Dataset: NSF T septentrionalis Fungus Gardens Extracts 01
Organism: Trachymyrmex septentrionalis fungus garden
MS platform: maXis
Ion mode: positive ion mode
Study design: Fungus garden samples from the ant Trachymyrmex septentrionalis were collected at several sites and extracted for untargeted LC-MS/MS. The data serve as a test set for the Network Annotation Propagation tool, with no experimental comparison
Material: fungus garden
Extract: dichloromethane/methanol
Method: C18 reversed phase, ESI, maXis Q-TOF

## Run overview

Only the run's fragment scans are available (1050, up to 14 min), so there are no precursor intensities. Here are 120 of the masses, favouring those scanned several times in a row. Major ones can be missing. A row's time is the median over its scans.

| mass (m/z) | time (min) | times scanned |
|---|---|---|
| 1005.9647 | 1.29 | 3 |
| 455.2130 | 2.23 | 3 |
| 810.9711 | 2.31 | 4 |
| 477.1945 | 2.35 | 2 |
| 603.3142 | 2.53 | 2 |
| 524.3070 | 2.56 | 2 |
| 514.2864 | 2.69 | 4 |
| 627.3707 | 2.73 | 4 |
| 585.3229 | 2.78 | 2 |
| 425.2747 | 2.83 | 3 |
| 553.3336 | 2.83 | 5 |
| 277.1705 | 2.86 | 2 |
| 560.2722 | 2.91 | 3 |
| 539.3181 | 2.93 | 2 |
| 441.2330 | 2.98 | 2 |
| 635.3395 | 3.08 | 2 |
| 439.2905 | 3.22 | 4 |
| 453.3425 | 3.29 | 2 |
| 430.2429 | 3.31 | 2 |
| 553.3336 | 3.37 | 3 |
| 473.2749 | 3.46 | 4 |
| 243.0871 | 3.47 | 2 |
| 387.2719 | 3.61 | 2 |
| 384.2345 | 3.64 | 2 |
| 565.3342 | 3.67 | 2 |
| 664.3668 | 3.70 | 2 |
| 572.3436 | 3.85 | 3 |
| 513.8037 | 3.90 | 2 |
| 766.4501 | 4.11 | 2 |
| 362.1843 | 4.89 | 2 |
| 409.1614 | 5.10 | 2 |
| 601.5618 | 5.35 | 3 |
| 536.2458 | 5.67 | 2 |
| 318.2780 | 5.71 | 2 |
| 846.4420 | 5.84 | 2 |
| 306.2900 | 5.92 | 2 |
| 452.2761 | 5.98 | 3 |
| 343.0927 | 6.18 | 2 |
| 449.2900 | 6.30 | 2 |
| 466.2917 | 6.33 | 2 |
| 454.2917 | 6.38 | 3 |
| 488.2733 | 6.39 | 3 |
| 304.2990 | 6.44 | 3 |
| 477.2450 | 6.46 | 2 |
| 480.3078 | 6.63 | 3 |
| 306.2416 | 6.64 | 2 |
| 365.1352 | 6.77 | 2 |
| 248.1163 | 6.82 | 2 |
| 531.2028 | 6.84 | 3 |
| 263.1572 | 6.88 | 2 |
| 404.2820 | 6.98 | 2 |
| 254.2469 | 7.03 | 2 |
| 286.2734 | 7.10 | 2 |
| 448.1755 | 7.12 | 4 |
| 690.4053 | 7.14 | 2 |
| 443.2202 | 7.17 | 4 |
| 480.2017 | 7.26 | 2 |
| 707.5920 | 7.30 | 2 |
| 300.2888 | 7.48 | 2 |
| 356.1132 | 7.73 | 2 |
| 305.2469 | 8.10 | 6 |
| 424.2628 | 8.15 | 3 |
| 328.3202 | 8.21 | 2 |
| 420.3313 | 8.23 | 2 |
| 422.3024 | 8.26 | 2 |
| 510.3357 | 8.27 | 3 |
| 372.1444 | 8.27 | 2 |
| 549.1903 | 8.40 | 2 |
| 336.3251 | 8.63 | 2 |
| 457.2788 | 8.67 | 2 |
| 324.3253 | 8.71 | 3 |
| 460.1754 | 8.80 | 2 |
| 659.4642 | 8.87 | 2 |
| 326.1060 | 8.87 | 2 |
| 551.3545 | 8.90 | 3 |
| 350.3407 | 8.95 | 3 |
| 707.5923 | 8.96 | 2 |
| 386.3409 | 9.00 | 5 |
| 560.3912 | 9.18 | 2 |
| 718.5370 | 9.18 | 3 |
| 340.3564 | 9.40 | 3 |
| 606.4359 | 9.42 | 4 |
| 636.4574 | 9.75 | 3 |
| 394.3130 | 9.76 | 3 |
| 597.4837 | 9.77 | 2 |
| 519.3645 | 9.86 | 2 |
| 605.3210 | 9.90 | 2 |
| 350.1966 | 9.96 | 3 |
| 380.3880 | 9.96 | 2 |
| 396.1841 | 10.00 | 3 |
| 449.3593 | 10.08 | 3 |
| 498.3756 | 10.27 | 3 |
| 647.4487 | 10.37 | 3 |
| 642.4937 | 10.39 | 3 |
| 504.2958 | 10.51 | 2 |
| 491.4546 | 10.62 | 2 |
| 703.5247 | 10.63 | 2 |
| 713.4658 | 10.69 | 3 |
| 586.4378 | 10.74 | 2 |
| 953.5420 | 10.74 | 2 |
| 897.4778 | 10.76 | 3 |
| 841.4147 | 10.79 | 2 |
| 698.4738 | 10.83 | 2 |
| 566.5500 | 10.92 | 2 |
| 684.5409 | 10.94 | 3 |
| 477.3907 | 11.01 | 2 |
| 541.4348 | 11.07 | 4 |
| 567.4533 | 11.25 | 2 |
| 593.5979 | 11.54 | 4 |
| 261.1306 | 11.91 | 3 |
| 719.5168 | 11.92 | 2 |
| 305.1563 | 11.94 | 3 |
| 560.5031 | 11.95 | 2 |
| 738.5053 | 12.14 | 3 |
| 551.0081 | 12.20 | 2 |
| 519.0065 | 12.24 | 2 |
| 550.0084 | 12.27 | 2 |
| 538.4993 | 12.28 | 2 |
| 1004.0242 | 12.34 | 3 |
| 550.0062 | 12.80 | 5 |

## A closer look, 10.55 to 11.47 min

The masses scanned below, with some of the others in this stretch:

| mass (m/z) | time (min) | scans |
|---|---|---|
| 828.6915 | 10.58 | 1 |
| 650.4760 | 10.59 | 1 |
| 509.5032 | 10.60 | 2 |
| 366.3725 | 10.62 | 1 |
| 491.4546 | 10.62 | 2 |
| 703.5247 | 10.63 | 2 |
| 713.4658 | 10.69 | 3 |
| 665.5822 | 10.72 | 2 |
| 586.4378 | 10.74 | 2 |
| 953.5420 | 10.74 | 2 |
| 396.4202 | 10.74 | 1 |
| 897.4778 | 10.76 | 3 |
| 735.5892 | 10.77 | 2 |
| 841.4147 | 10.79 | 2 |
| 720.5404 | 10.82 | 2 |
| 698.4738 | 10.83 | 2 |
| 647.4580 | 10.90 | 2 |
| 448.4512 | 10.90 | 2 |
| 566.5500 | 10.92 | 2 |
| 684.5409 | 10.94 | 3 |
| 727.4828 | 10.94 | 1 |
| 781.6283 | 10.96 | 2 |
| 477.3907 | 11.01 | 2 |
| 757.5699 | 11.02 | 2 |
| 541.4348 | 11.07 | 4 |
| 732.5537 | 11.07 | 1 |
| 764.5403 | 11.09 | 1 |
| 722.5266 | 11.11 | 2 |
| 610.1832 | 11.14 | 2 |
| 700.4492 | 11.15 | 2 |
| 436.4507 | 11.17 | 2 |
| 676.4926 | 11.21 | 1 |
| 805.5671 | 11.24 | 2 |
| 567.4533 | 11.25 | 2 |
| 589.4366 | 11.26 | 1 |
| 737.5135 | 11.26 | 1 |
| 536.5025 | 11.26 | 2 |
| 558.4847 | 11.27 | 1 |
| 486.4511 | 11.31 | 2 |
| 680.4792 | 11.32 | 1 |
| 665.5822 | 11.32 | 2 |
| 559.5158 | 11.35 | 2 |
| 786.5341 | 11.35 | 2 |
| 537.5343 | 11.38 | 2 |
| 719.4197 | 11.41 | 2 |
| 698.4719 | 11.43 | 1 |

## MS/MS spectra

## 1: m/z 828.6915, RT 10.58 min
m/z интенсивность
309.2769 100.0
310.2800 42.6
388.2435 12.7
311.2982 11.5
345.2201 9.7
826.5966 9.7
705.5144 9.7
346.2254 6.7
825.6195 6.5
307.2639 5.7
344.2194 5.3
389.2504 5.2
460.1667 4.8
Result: Ion formula probably C48H94NO9+.

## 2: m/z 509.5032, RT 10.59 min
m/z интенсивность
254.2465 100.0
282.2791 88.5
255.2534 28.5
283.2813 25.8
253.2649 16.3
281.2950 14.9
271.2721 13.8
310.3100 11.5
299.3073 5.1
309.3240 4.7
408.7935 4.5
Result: Ion formula probably C32H65N2O2+. This scan alone may not settle the call. Estimated probability 0.77.
Peaks: 254.2465: C16H32NO+ | 281.2950: C18H37N2+ | 282.2791: C18H36NO+ | 310.3100: C20H40NO+
Candidates for C32H64N2O2 [M+H]+, with the chance of each: N-[2-(tetradecanoylamino)ethyl]hexadecanamide, CCCCCCCCCCCCCCCC(=O)NCCNC(=O)CCCCCCCCCCCCC, p=0.07 | N-[4-(tetradecanoylamino)butyl]tetradecanamide, CCCCCCCCCCCCCC(=O)NCCCCNC(=O)CCCCCCCCCCCCC, p=0.03 | not listed, p=0.90

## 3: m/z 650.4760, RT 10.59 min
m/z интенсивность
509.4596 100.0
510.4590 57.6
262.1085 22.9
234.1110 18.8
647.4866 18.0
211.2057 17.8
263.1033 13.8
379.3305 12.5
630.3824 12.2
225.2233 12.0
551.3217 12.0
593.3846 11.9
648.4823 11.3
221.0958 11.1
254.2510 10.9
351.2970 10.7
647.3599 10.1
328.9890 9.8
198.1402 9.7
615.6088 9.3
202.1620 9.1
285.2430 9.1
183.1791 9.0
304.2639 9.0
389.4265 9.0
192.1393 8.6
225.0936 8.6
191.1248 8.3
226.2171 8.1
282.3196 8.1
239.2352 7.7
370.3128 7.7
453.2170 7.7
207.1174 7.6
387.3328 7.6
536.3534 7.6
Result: phosphatidylethanolamine; PE 29:0; C34H68NO8P; [M+H]+.
Peaks: 207.1174: C16H15+ | 211.2057: C14H27O+ | 221.0958: C16H13O+ | 226.2171: C14H28NO+ | 263.1033: C11H20O5P+ | 285.2430: C17H33O3+ | 304.2639: C20H34NO+

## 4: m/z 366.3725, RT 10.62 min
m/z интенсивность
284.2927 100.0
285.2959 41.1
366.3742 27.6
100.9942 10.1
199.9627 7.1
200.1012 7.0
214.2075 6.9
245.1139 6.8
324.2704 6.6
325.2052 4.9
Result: Composition C24H48NO+; not identified further. This scan alone may not settle the call.

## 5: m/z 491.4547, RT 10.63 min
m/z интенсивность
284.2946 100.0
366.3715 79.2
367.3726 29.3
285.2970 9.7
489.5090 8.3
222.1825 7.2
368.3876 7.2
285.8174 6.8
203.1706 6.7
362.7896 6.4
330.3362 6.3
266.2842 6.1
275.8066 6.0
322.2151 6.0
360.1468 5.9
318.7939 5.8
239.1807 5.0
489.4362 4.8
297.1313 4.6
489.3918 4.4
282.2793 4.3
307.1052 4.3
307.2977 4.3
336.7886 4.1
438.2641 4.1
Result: Tentative formulas, best first: C31H59N2O2+, score 0.09. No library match.

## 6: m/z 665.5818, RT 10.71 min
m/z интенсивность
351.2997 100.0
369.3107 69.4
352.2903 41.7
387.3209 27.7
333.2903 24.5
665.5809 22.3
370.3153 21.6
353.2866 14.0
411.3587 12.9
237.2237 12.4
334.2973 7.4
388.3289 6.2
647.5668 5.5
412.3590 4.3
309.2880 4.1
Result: C40H77N2O5+; most likely C40H76N2O5 as [M+H]+. No structure assigned. Estimated probability 0.97.
Peaks: 333.2903: C21H37N2O+ | 351.2997: C21H39N2O2+ | 369.3107: C21H41N2O3+ | 387.3209: C21H43N2O4+ | 411.3587: C24H47N2O3+ | 665.5809: C40H77N2O5+ (precursor)
Candidates for C40H76N2O5 [M+H]+, with the chance of each: CCCCCCCCCCCCCC(CC(=O)NC(CCCN)C(=O)O)OC(=O)CCCCCCCCCC1CC1CCCCCC, p=0.21 | CCCCCCCCCC=CCCCCCCCC(=O)OC(CCCCCCCC)CCCCCCC(=O)NC(CCCN)C(=O)O, p=0.18 | not listed, p=0.61

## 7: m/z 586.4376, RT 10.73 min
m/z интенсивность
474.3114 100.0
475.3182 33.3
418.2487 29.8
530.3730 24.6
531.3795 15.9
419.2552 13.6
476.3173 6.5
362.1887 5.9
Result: C36H61NO3P+; most likely C36H60NO3P as [M+H]+. No structure assigned. Estimated probability 0.81.
Peaks: 362.1887: C20H29NO3P+ | 418.2487: C24H37NO3P+ | 474.3114: C28H45NO3P+ | 530.3730: C32H53NO3P+
Candidates for C36H60NO3P [M+H]+, with the chance of each: CCCCN(CCCC)P(=O)(Oc1ccc(C(C)(C)C)cc1C(C)(C)C)Oc1ccc(C(C)(C)C)cc1C(C)(C)C (in silico), p=0.11 | CC(C)(C)c1cc(C(C)(C)C)c(OP(N)(=O)Oc2c(C(C)(C)C)cc(C(C)(C)C)cc2C(C)(C)C)c(C(C)(C)C)c1 (in silico), p=0.03 | not listed, p=0.86

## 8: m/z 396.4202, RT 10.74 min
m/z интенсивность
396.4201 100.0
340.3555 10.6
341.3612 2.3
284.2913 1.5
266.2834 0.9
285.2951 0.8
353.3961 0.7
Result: C26H54NO+; most likely C26H53NO as [M+H]+. No structure assigned. This scan alone may not settle the call. Estimated probability 0.79.
Peaks: 266.2834: C18H36N+ | 340.3555: C22H46NO+ | 396.4201: C26H54NO+ (precursor)
Candidates for C26H53NO [M+H]+, with the chance of each: N,N-dibutyloctadecanamide, CCCCCCCCCCCCCCCCCC(=O)N(CCCC)CCCC, p=0.17 | N,N-bis(2-methylpropyl)octadecanamide, CCCCCCCCCCCCCCCCCC(=O)N(CC(C)C)CC(C)C, p=0.07 | 16-methyl-N-octylheptadecanamide, CCCCCCCCNC(=O)CCCCCCCCCCCCCCC(C)C, p=0.03 | not listed, p=0.73

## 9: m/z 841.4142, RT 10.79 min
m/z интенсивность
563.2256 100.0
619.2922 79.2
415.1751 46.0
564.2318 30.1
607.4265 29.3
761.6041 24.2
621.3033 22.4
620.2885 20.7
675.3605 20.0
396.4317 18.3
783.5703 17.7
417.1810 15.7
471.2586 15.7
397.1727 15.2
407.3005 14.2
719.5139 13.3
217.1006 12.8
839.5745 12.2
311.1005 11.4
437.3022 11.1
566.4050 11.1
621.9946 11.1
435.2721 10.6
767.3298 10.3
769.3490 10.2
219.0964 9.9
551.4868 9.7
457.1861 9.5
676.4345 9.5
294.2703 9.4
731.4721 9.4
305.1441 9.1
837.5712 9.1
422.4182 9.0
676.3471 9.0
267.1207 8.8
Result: [M+H]+ of C49H60O12; best candidate, uncertain: CC(C)(C)c1cc(CCC(=O)OCC(COC(=O)CCc2ccc(O)cc2)(COC(=O)CCc2ccc(O)cc2)COC(=O)CCc2ccc(O)cc2)cc(C(C)(C)C)c1O. Estimated probability 0.59. Class: Carboxylic acids and derivatives. This scan alone may not settle the call.
Peaks: 217.1006: C17H13+ | 407.3005: C21H43O7+ | 415.1751: C23H27O7+ | 435.2721: C25H39O6+ | 457.1861: C25H29O8+ | 471.2586: C24H39O9+ | 563.2256: C32H35O9+ | 607.4265: C46H55+ | 619.2922: C36H43O9+ | 621.3033: C36H45O9+
Candidates for C49H60O12 [M+H]+, with the chance of each: CC(C)(C)c1cc(CCC(=O)OCC(COC(=O)CCc2ccc(O)cc2)(COC(=O)CCc2ccc(O)cc2)COC(=O)CCc2ccc(O)cc2)cc(C(C)(C)C)c1O, p=0.59 | not listed, p=0.41

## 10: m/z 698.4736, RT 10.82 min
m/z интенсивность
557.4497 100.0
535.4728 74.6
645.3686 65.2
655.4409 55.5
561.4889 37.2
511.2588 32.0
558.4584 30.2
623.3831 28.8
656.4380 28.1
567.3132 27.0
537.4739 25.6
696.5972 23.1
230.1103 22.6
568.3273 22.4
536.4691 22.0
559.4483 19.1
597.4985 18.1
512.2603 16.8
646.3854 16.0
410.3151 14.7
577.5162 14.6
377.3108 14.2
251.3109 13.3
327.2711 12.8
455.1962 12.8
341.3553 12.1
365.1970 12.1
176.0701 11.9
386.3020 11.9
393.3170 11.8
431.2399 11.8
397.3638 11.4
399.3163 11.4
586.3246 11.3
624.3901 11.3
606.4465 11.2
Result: Ion formula probably C38H69NO8P+.

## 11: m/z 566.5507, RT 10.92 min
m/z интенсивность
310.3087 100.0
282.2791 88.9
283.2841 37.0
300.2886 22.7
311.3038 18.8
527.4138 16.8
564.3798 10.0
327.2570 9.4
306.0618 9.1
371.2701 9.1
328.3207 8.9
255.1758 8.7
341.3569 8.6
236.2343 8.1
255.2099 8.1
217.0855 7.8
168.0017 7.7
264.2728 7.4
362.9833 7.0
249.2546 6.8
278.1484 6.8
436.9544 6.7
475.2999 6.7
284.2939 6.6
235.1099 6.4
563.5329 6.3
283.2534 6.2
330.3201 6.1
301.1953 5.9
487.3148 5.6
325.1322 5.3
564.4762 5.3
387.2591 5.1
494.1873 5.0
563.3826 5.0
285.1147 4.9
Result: Composition C36H72NO3+; not identified further. Estimated probability 0.94.
Peaks: 255.2099: C19H27+ | 282.2791: C18H36NO+ | 284.2939: C18H38NO+ | 300.2886: C18H38NO2+ | 310.3087: C20H40NO+ | 328.3207: C20H42NO2+

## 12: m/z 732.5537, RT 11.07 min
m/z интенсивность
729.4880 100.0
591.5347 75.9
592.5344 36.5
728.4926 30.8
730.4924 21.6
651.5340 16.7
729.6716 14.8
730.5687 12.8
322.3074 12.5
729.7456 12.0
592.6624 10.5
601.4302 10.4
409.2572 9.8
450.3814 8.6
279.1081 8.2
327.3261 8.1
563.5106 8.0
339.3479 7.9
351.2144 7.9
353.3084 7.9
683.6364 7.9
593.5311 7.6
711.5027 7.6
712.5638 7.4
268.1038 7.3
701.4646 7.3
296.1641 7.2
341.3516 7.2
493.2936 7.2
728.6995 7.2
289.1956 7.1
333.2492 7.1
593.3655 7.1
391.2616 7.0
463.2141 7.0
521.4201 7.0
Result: Level 3: PE 35:1 | C40H78NO8P | [M+H]+. Sum composition; the individual chains are not resolved.
Peaks: 289.1956: C22H25+ | 296.1641: C19H22NO2+ | 327.3261: C21H43O2+ | 493.2936: C24H46O8P+ | 521.4201: C32H57O5+ | 591.5347: C38H71O4+

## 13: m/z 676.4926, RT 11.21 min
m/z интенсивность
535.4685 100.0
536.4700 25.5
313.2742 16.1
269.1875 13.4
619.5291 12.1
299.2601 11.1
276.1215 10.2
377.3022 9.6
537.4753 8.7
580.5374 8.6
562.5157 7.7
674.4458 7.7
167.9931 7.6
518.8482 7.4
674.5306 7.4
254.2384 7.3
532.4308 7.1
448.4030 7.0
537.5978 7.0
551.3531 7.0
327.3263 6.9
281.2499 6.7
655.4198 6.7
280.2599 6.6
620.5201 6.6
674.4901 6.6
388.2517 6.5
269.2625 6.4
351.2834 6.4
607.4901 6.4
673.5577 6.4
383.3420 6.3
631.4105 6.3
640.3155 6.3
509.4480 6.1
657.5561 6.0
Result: Lipid: PE 31:1 (C36H70NO8P, [M+H]+).
Peaks: 269.1875: C12H30O4P+ | 299.2601: C21H33N+• | 313.2742: C19H37O3+ | 327.3263: C21H43O2+

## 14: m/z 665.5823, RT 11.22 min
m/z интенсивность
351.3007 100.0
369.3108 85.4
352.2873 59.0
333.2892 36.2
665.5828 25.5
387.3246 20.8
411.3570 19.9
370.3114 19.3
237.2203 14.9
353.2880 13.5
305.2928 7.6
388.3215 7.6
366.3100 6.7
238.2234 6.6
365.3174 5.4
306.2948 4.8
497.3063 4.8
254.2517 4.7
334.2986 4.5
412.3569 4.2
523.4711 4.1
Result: C40H77N2O5+; most likely C40H76N2O5 as [M+H]+. No structure assigned. Estimated probability 0.96.
Peaks: 237.2203: C16H29O+ | 333.2892: C21H37N2O+ | 351.3007: C21H39N2O2+ | 352.2873: C24H36N2+• | 365.3174: C22H41N2O2+ | 369.3108: C21H41N2O3+ | 411.3570: C24H47N2O3+ | 523.4711: C33H63O4+ | 665.5828: C40H77N2O5+ (precursor)
Candidates for C40H76N2O5 [M+H]+, with the chance of each: CCCCCCCCCCCCCC(CC(=O)NC(CCCN)C(=O)O)OC(=O)CCCCCCCCCC1CC1CCCCCC, p=0.21 | CCCCCCCCCC=CCCCCCCCC(=O)OC(CCCCCCCC)CCCCCCC(=O)NC(CCCN)C(=O)O, p=0.18 | not listed, p=0.61

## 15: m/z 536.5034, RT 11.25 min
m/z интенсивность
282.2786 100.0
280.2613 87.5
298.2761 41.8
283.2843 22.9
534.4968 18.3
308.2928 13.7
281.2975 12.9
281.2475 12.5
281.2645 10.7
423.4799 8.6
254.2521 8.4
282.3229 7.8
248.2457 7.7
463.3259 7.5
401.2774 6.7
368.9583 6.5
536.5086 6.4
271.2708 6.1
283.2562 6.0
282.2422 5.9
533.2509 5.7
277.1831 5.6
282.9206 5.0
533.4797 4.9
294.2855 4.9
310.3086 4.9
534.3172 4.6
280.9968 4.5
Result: Likely the lipid Cer 34:2;O2 (C34H65NO3, [M+H]+).

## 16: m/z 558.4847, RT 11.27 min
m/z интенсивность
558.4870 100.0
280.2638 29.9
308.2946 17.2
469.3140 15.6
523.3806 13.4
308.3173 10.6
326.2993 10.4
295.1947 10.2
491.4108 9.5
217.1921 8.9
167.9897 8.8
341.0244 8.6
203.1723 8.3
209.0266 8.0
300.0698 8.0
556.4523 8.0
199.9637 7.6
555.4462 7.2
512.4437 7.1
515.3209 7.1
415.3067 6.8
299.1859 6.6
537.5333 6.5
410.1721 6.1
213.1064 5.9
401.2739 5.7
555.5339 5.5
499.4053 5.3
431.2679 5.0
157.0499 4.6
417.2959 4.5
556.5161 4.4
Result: Appears at about the same time as scan 15, and together they fit one molecule, C34H65NO3, as [M+H]+ there and [M+Na]+ here. That would make the ion C34H65NNaO3+.

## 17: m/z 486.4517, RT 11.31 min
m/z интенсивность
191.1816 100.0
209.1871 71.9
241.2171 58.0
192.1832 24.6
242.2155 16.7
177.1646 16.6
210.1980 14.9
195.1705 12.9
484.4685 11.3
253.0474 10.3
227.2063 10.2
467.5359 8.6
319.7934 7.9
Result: Composition C29H60NO4+; not identified further. Much of the strong signal is not assigned to this ion.

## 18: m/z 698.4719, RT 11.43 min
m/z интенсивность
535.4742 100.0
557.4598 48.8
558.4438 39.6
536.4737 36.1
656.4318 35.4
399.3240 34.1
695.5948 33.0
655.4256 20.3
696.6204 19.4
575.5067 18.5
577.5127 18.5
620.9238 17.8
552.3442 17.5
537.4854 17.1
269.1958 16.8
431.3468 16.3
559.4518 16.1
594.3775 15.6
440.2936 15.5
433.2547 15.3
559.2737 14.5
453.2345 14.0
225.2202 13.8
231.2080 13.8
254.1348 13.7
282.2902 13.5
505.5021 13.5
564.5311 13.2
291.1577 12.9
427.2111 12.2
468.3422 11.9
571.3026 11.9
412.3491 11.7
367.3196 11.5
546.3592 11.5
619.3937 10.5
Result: Ion formula probably C36H70NNaO8P+. Estimated probability 0.81.
Peaks: 225.2202: C15H29O+ | 399.3240: C25H44NaO2+ | 440.2936: C24H43NO4P+ | 552.3442: C28H52NNaO6P+

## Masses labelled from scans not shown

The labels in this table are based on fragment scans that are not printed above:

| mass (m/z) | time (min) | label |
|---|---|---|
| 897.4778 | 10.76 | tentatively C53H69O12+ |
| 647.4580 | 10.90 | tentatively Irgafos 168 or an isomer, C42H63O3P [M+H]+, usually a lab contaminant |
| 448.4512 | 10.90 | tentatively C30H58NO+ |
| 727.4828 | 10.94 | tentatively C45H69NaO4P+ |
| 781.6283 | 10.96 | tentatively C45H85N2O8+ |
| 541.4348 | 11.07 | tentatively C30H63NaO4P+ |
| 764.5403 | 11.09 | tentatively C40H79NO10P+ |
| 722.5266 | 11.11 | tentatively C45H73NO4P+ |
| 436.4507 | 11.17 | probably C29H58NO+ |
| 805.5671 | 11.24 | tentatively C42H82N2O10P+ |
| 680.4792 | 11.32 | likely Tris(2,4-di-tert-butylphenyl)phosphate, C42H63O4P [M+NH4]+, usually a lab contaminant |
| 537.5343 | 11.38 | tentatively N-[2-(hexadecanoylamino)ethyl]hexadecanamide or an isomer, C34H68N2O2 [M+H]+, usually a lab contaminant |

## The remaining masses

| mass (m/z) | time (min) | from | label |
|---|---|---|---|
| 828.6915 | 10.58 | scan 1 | tentatively C48H94NO9+ |
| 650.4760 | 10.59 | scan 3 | PE 29:0, C34H68NO8P [M+H]+ |
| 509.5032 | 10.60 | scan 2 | tentatively C32H65N2O2+ |
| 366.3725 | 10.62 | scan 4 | probably C24H48NO+ |
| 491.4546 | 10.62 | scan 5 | not assigned |
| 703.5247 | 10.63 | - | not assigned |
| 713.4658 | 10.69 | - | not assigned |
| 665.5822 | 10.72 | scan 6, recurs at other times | probably C40H76N2O5 [M+H]+ (perhaps background, or a peak's tail) |
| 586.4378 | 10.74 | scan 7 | probably C36H60NO3P [M+H]+ |
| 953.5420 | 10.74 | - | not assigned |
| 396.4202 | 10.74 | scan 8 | probably C26H53NO [M+H]+ |
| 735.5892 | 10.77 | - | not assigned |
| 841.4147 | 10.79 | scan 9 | tentatively CC(C)(C)c1cc(CCC(=O)OCC(COC(=O)CCc2ccc(O)cc2)(COC(=O)CCc2ccc(O)cc2)COC(=O)CCc2ccc(O)cc2)cc(C(C)(C)C)c1O, C49H60O12 [M+H]+, usually a lab contaminant |
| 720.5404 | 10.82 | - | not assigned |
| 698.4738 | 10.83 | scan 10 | tentatively C38H69NO8P+ |
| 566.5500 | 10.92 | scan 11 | C36H72NO3+ |
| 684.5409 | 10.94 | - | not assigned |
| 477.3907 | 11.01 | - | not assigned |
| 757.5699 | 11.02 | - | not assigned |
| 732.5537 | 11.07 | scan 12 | PE 35:1, C40H78NO8P [M+H]+ |
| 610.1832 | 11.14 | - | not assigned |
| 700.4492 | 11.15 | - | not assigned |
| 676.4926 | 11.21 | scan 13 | PE 31:1, C36H70NO8P [M+H]+ |
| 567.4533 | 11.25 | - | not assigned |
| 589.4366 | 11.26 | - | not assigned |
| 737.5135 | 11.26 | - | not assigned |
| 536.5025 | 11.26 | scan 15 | likely Cer 34:2;O2, C34H65NO3 [M+H]+ |
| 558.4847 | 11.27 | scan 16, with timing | probably [M+Na]+ of the molecule that gives 536.5025 (likely Cer 34:2;O2) |
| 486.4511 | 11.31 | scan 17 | probably C29H60NO4+ (the spectrum may be mixed) |
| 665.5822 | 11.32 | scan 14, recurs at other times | probably C40H76N2O5 [M+H]+ (perhaps background, or a peak's tail) |
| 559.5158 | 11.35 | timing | probably [M+Na]+ of the molecule that gives 537.5343 (tentatively N-[2-(hexadecanoylamino)ethyl]hexadecanamide or an isomer), usually a lab contaminant |
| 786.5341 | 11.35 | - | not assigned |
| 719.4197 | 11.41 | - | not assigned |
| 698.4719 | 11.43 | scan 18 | tentatively C36H70NNaO8P+ |

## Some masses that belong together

- At 11.26 min, 2 masses probably come from one molecule, likely Cer 34:2;O2 (C34H65NO3): 536.5025 [M+H]+ and 558.4847 [M+Na]+.
- At 11.38 min, 2 masses probably come from one molecule, tentatively N-[2-(hexadecanoylamino)ethyl]hexadecanamide or an isomer (C34H68N2O2), usually a lab contaminant: 537.5343 [M+H]+ and 559.5158 [M+Na]+.